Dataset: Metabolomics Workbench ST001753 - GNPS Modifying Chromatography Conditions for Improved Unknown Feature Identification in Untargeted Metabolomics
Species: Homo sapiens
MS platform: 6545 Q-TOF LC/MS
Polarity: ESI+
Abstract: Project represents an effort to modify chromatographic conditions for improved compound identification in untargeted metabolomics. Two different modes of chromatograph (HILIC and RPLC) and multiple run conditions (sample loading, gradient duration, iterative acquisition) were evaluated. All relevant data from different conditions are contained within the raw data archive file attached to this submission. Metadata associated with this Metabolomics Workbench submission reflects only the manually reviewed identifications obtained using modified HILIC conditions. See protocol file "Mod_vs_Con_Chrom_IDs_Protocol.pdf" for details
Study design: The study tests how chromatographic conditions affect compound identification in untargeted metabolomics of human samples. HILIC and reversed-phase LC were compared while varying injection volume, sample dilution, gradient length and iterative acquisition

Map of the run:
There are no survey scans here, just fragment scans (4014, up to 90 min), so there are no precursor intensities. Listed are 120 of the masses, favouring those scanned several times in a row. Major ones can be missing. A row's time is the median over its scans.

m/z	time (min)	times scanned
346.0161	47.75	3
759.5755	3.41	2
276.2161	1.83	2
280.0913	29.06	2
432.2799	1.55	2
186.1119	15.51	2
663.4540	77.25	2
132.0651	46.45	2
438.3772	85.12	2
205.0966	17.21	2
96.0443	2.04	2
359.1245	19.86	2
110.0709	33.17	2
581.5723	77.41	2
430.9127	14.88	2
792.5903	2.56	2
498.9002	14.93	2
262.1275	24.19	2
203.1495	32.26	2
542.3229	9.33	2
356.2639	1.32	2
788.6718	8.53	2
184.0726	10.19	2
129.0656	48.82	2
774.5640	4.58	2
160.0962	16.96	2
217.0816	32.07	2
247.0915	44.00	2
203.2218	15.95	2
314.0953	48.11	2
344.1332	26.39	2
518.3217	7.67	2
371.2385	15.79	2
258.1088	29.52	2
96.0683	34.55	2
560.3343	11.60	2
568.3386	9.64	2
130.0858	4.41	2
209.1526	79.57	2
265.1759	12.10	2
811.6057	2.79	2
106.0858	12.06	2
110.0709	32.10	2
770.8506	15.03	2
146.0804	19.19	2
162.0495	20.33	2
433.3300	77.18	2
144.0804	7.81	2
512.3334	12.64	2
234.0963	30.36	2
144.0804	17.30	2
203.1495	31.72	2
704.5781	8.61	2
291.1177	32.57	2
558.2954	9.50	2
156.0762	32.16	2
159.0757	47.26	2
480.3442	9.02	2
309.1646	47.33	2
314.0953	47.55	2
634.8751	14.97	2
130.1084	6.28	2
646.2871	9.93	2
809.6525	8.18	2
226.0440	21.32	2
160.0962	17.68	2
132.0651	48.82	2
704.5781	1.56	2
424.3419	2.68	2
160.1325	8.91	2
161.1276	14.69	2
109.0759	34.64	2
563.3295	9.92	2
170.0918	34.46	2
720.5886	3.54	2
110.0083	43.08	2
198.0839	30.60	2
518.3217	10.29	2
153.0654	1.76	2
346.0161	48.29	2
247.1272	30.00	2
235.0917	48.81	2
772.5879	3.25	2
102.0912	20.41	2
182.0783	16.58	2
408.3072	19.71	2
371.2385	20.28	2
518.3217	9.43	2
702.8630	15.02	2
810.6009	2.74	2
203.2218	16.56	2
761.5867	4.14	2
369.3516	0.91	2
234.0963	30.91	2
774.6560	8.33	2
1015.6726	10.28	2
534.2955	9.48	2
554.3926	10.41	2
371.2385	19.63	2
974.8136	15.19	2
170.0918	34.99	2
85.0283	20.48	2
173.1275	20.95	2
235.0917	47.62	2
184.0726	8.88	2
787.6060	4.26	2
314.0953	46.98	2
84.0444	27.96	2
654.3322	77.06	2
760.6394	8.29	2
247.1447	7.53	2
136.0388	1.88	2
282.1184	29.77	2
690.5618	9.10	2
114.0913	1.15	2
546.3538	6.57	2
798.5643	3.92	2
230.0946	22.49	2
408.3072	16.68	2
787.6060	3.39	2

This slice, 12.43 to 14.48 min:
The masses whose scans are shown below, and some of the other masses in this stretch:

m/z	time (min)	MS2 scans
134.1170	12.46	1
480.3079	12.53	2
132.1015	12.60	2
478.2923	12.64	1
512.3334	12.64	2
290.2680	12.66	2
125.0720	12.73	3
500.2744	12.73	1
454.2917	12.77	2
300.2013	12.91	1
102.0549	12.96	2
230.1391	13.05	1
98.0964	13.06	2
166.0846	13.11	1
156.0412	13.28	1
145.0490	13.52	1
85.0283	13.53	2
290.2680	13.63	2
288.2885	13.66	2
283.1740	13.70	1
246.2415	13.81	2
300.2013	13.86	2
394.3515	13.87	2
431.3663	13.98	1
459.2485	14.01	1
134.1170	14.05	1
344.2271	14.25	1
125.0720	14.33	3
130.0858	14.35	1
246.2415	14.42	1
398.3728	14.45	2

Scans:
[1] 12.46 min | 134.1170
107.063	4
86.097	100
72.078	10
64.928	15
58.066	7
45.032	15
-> Fragment formulas: 86.097 C5H12N+, 58.066 C3H8N+, 45.032 C2H5O+. C6H16NO2+; most likely C6H15NO2 as [M+H]+. No structure assigned.

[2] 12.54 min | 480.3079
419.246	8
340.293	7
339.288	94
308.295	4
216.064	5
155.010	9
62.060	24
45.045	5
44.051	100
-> Fragments: 339.288 C21H39O3+, 216.064 C5H15NO6P+, 155.010 C3H8O5P+, 62.060 C2H8NO+. Lipid: LPE 18:1 (C23H46NO7P, [M+H]+).

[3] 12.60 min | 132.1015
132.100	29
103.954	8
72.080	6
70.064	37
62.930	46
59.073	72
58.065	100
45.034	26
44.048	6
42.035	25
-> Ion formula C6H14NO2+; adduct and structure open.
Ranked candidates:
  Alanine betaine, CC(C(=O)[O-])[N+](C)(C)C as [M+H]+ 0.14
  (2-methoxy-2-oxoethyl)-trimethylazanium, COC(=O)C[N+](C)(C)C as [M]+ 0.08
  none of these 0.78

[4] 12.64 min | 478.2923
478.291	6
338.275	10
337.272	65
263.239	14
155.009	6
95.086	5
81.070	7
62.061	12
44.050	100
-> Fragments are those of a lysophosphatidylethanolamine. Mass fits LPE 18:2, C23H44NO7P, as [M+H]+.

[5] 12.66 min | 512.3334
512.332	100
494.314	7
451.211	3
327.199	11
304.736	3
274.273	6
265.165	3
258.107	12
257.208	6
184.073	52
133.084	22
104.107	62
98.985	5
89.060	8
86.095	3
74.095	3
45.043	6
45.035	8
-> C24H51NO8P+; most likely C24H50NO8P as [M+H]+. No structure assigned. This scan alone may not settle the call.

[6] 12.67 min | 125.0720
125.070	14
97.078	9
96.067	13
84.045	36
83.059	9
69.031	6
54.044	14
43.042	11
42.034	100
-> Assigned ions: 84.045 C4H6NO+, 42.034 C2H4N+. Best ion formula, uncertain: C6H9N2O+.

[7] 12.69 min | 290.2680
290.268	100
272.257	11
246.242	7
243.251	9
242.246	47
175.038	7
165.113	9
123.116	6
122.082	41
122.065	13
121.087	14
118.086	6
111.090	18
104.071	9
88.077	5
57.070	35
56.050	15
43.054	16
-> Ion formula C16H36NO3+; adduct and structure open.
Ranked candidates:
  hydroxyhexadecanoate, CCCCCCCCCCCCCCC(O)C(=O)O as [M+NH4]+ 0.13
  N,N-bis(2-hydroxyethyl)dodecan-1-amine oxide, CCCCCCCCCCCC[N+]([O-])(CCO)CCO as [M+H]+ 0.07
  none of these 0.80

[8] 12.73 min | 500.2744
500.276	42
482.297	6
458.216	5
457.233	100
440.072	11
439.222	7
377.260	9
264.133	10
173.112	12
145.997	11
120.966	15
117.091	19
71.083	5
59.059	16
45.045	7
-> Assigned product ions: 457.233 C21H39NaO7P+, 145.997 C2H6NNaO3P+, 117.091 C6H13O2+. Probably LPE 18:2, C23H44NO7P, as [M+Na]+.

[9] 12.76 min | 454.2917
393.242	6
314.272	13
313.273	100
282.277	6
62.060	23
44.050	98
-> Assigned product ions: 313.273 C19H37O3+, 282.277 C18H36NO+, 62.060 C2H8NO+, 44.050 C2H6N+. LPE 16:0, C21H44NO7P, [M+H]+; lysophosphatidylethanolamine by its class-specific fragments.

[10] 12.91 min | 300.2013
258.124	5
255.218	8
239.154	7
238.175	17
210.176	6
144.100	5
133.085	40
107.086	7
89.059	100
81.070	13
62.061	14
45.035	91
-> Likely Hexaethylene glycol, OCCOCCOCCOCCOCCOCCO (C12H26O7, [M+NH4]+).
Ranked candidates for C12H26O7 [M+NH4]+:
  Hexaethylene glycol, OCCOCCOCCOCCOCCOCCO 0.88
  none of these 0.12

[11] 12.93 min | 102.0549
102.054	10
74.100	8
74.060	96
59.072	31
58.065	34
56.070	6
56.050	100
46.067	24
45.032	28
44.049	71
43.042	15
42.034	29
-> Fragments: 74.060 C3H8NO+, 56.050 C3H6N+. C4H8NO2+; most likely C4H7NO2 as [M+H]+. No structure assigned.
Ranked candidates for C4H7NO2 [M+H]+:
  3-(dimethylamino)oxiran-2-one, CN(C)C1OC1=O 0.10
  1-methylaziridine-2-carboxylic acid, CN1CC1C(=O)O 0.07
  none of these 0.83

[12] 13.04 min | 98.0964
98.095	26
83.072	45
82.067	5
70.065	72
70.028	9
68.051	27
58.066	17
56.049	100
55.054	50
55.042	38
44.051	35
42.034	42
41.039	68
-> Peaks explained: 70.065 C4H8N+, 56.049 C3H6N+, 55.054 C4H7+, 41.039 C3H5+. Ion formula C6H12N+; adduct and structure open.

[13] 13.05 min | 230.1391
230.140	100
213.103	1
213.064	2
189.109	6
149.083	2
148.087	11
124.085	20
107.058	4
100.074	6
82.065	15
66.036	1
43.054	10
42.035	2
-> Best ion formula, uncertain: C12H16N5+. The call may need more than this one scan.

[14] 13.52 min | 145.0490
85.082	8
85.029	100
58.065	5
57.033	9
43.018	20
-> Ion formula C6H9O4+; adduct and structure open.

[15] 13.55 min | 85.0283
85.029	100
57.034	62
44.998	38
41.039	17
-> Best ion formula, uncertain: C4H5O2+. May be an in-source fragment.

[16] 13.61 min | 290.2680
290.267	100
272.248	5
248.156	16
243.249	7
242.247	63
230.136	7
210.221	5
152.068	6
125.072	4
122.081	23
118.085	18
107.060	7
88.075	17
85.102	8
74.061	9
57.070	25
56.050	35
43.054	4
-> C16H36NO3+; most likely C16H35NO3 as [M+H]+. No structure assigned. Likely class: Organonitrogen compounds.
Ranked candidates for C16H35NO3 [M+H]+:
  N,N-bis(2-hydroxyethyl)dodecan-1-amine oxide, CCCCCCCCCCCC[N+]([O-])(CCO)CCO 0.49
  none of these 0.51

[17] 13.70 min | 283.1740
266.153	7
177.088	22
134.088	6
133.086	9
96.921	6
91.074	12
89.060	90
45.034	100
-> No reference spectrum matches. Ranked ion formulas (unconfirmed): C12H27O7+, score 0.75. Top candidate: [M+H]+ of C12H26O7. By mass alone: 133.086 C6H13O3+, 89.060 C4H9O2+, 45.034 C2H5O+.

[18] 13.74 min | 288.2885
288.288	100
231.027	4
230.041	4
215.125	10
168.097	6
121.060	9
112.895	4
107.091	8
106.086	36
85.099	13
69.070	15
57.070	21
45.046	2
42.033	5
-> Peaks explained: 106.086 C4H12NO2+, 69.070 C5H9+, 57.070 C4H9+, 42.033 C2H4N+. Ion formula C17H38NO2+; adduct and structure open.

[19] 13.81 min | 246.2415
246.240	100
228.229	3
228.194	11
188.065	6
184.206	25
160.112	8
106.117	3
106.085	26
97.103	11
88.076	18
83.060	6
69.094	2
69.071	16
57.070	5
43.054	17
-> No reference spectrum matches. Ranked ion formulas (unconfirmed): C14H32NO2+, score 0.73. By mass alone: 106.085 C4H12NO2+, 88.076 C4H10NO+, 57.070 C4H9+, 43.054 C3H7+.

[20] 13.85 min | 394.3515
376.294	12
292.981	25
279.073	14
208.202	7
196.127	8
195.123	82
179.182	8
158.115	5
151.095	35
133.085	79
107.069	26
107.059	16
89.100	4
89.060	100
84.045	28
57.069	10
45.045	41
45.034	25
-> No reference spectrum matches. No confident formula. By mass alone: 107.069 C4H11O3+, 89.060 C4H9O2+, 84.045 C4H6NO+, 45.034 C2H5O+.

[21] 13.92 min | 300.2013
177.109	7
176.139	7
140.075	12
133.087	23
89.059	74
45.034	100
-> Assigned product ions: 89.059 C4H9O2+, 45.034 C2H5O+. [M+NH4]+ of C12H26O7: Hexaethylene glycol, OCCOCCOCCOCCOCCOCCO.
Ranked candidates for C12H26O7 [M+NH4]+:
  Hexaethylene glycol, OCCOCCOCCOCCOCCOCCO 0.90
  none of these 0.10

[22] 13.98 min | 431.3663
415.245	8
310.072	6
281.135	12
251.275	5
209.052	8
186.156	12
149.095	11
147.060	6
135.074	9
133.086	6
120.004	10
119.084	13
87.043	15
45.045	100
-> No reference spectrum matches. No confident formula. By mass alone: 133.086 C6H13O3+, 87.043 C4H7O2+.

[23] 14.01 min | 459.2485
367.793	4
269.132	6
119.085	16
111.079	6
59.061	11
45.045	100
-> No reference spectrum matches. Ranked ion formulas (unconfirmed): C25H35N2O6+, score 0.22. By mass alone: 119.085 C9H11+, 59.061 C2H7N2+.

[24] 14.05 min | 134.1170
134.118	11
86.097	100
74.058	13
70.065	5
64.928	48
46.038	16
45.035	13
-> Best ion formula, uncertain: C6H16NO2+. The call may need more than this one scan.

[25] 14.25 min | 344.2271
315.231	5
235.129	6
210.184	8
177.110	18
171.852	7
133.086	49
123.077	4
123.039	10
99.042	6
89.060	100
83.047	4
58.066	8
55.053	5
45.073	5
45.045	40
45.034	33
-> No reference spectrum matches. No confident formula. By mass alone: 133.086 C6H13O3+, 89.060 C4H9O2+, 58.066 C3H8N+, 45.034 C2H5O+.

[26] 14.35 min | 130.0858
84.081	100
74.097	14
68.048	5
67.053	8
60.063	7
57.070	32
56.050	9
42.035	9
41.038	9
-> C6H12NO2+; most likely C6H11NO2 as [M+H]+. No structure assigned. Likely class: Carboxylic acids and derivatives.
Ranked candidates for C6H11NO2 [M+H]+:
  Pipecolic acid, O=C(O)C1CCCCN1 0.10
  none of these 0.90

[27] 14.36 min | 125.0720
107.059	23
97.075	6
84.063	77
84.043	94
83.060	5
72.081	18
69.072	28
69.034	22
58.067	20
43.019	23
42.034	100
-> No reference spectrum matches. No confident formula. By mass alone: 97.075 C5H9N2+, 83.060 C4H7N2+, 69.034 C4H5O+, 42.034 C2H4N+.

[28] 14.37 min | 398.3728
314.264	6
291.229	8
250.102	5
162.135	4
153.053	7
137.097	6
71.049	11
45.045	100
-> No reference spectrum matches. Ranked ion formulas (unconfirmed): C23H48N3O2+, score 0.29. By mass alone: 137.097 C9H13O+.

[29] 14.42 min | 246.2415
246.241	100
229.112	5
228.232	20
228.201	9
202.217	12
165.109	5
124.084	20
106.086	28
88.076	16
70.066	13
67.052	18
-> Assigned ions: 228.232 C14H30NO+, 106.086 C4H12NO2+, 88.076 C4H10NO+, 70.066 C4H8N+. Ion formula C14H32NO2+; adduct and structure open.
Ranked candidates:
  2-[decyl(2-hydroxyethyl)amino]ethanol, CCCCCCCCCCN(CCO)CCO as [M+H]+ 0.45
  Myristic acid, CCCCCCCCCCCCCC(=O)O as [M+NH4]+ 0.07
  none of these 0.48

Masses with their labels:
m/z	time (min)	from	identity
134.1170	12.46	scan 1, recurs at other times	probably C6H15NO2 [M+H]+ (perhaps background, or a peak's tail)
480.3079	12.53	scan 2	LPE 18:1, C23H46NO7P [M+H]+
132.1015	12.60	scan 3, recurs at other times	C6H14NO2+ (perhaps background, or a peak's tail)
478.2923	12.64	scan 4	LPE 18:2, C23H44NO7P [M+H]+
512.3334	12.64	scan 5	probably C24H50NO8P [M+H]+
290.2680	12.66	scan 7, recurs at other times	C16H36NO3+ (perhaps background, or a peak's tail)
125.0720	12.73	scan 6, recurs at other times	tentatively C6H9N2O+ (perhaps background, or a peak's tail)
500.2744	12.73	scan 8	likely LPE 18:2, C23H44NO7P [M+Na]+
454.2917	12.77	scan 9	LPE 16:0, C21H44NO7P [M+H]+
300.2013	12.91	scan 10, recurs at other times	likely Hexaethylene glycol, C12H26O7 [M+NH4]+, usually a lab contaminant (perhaps background, or a peak's tail)
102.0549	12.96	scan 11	probably C4H7NO2 [M+H]+
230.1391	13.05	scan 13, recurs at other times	tentatively C12H16N5+ (perhaps background, or a peak's tail)
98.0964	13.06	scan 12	C6H12N+
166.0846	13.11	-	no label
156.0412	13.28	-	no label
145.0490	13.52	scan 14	C6H9O4+
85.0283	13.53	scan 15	tentatively C4H5O2+
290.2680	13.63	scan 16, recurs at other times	probably C16H35NO3 [M+H]+ (perhaps background, or a peak's tail)
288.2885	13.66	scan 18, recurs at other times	C17H38NO2+ (perhaps background, or a peak's tail)
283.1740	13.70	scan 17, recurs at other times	no label (perhaps background, or a peak's tail)
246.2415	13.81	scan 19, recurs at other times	no label (perhaps background, or a peak's tail)
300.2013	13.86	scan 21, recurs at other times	Hexaethylene glycol, C12H26O7 [M+NH4]+, usually a lab contaminant (perhaps background, or a peak's tail)
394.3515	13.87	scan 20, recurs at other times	no label (perhaps background, or a peak's tail)
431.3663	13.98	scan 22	no label
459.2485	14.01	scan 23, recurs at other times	no label (perhaps background, or a peak's tail)
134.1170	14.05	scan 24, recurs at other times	tentatively C6H16NO2+ (perhaps background, or a peak's tail)
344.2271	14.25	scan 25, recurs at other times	no label (perhaps background, or a peak's tail)
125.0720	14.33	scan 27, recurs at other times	no label (perhaps background, or a peak's tail)
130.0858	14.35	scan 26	probably C6H11NO2 [M+H]+
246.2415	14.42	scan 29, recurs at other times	C14H32NO2+ (perhaps background, or a peak's tail)
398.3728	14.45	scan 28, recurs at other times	no label (perhaps background, or a peak's tail)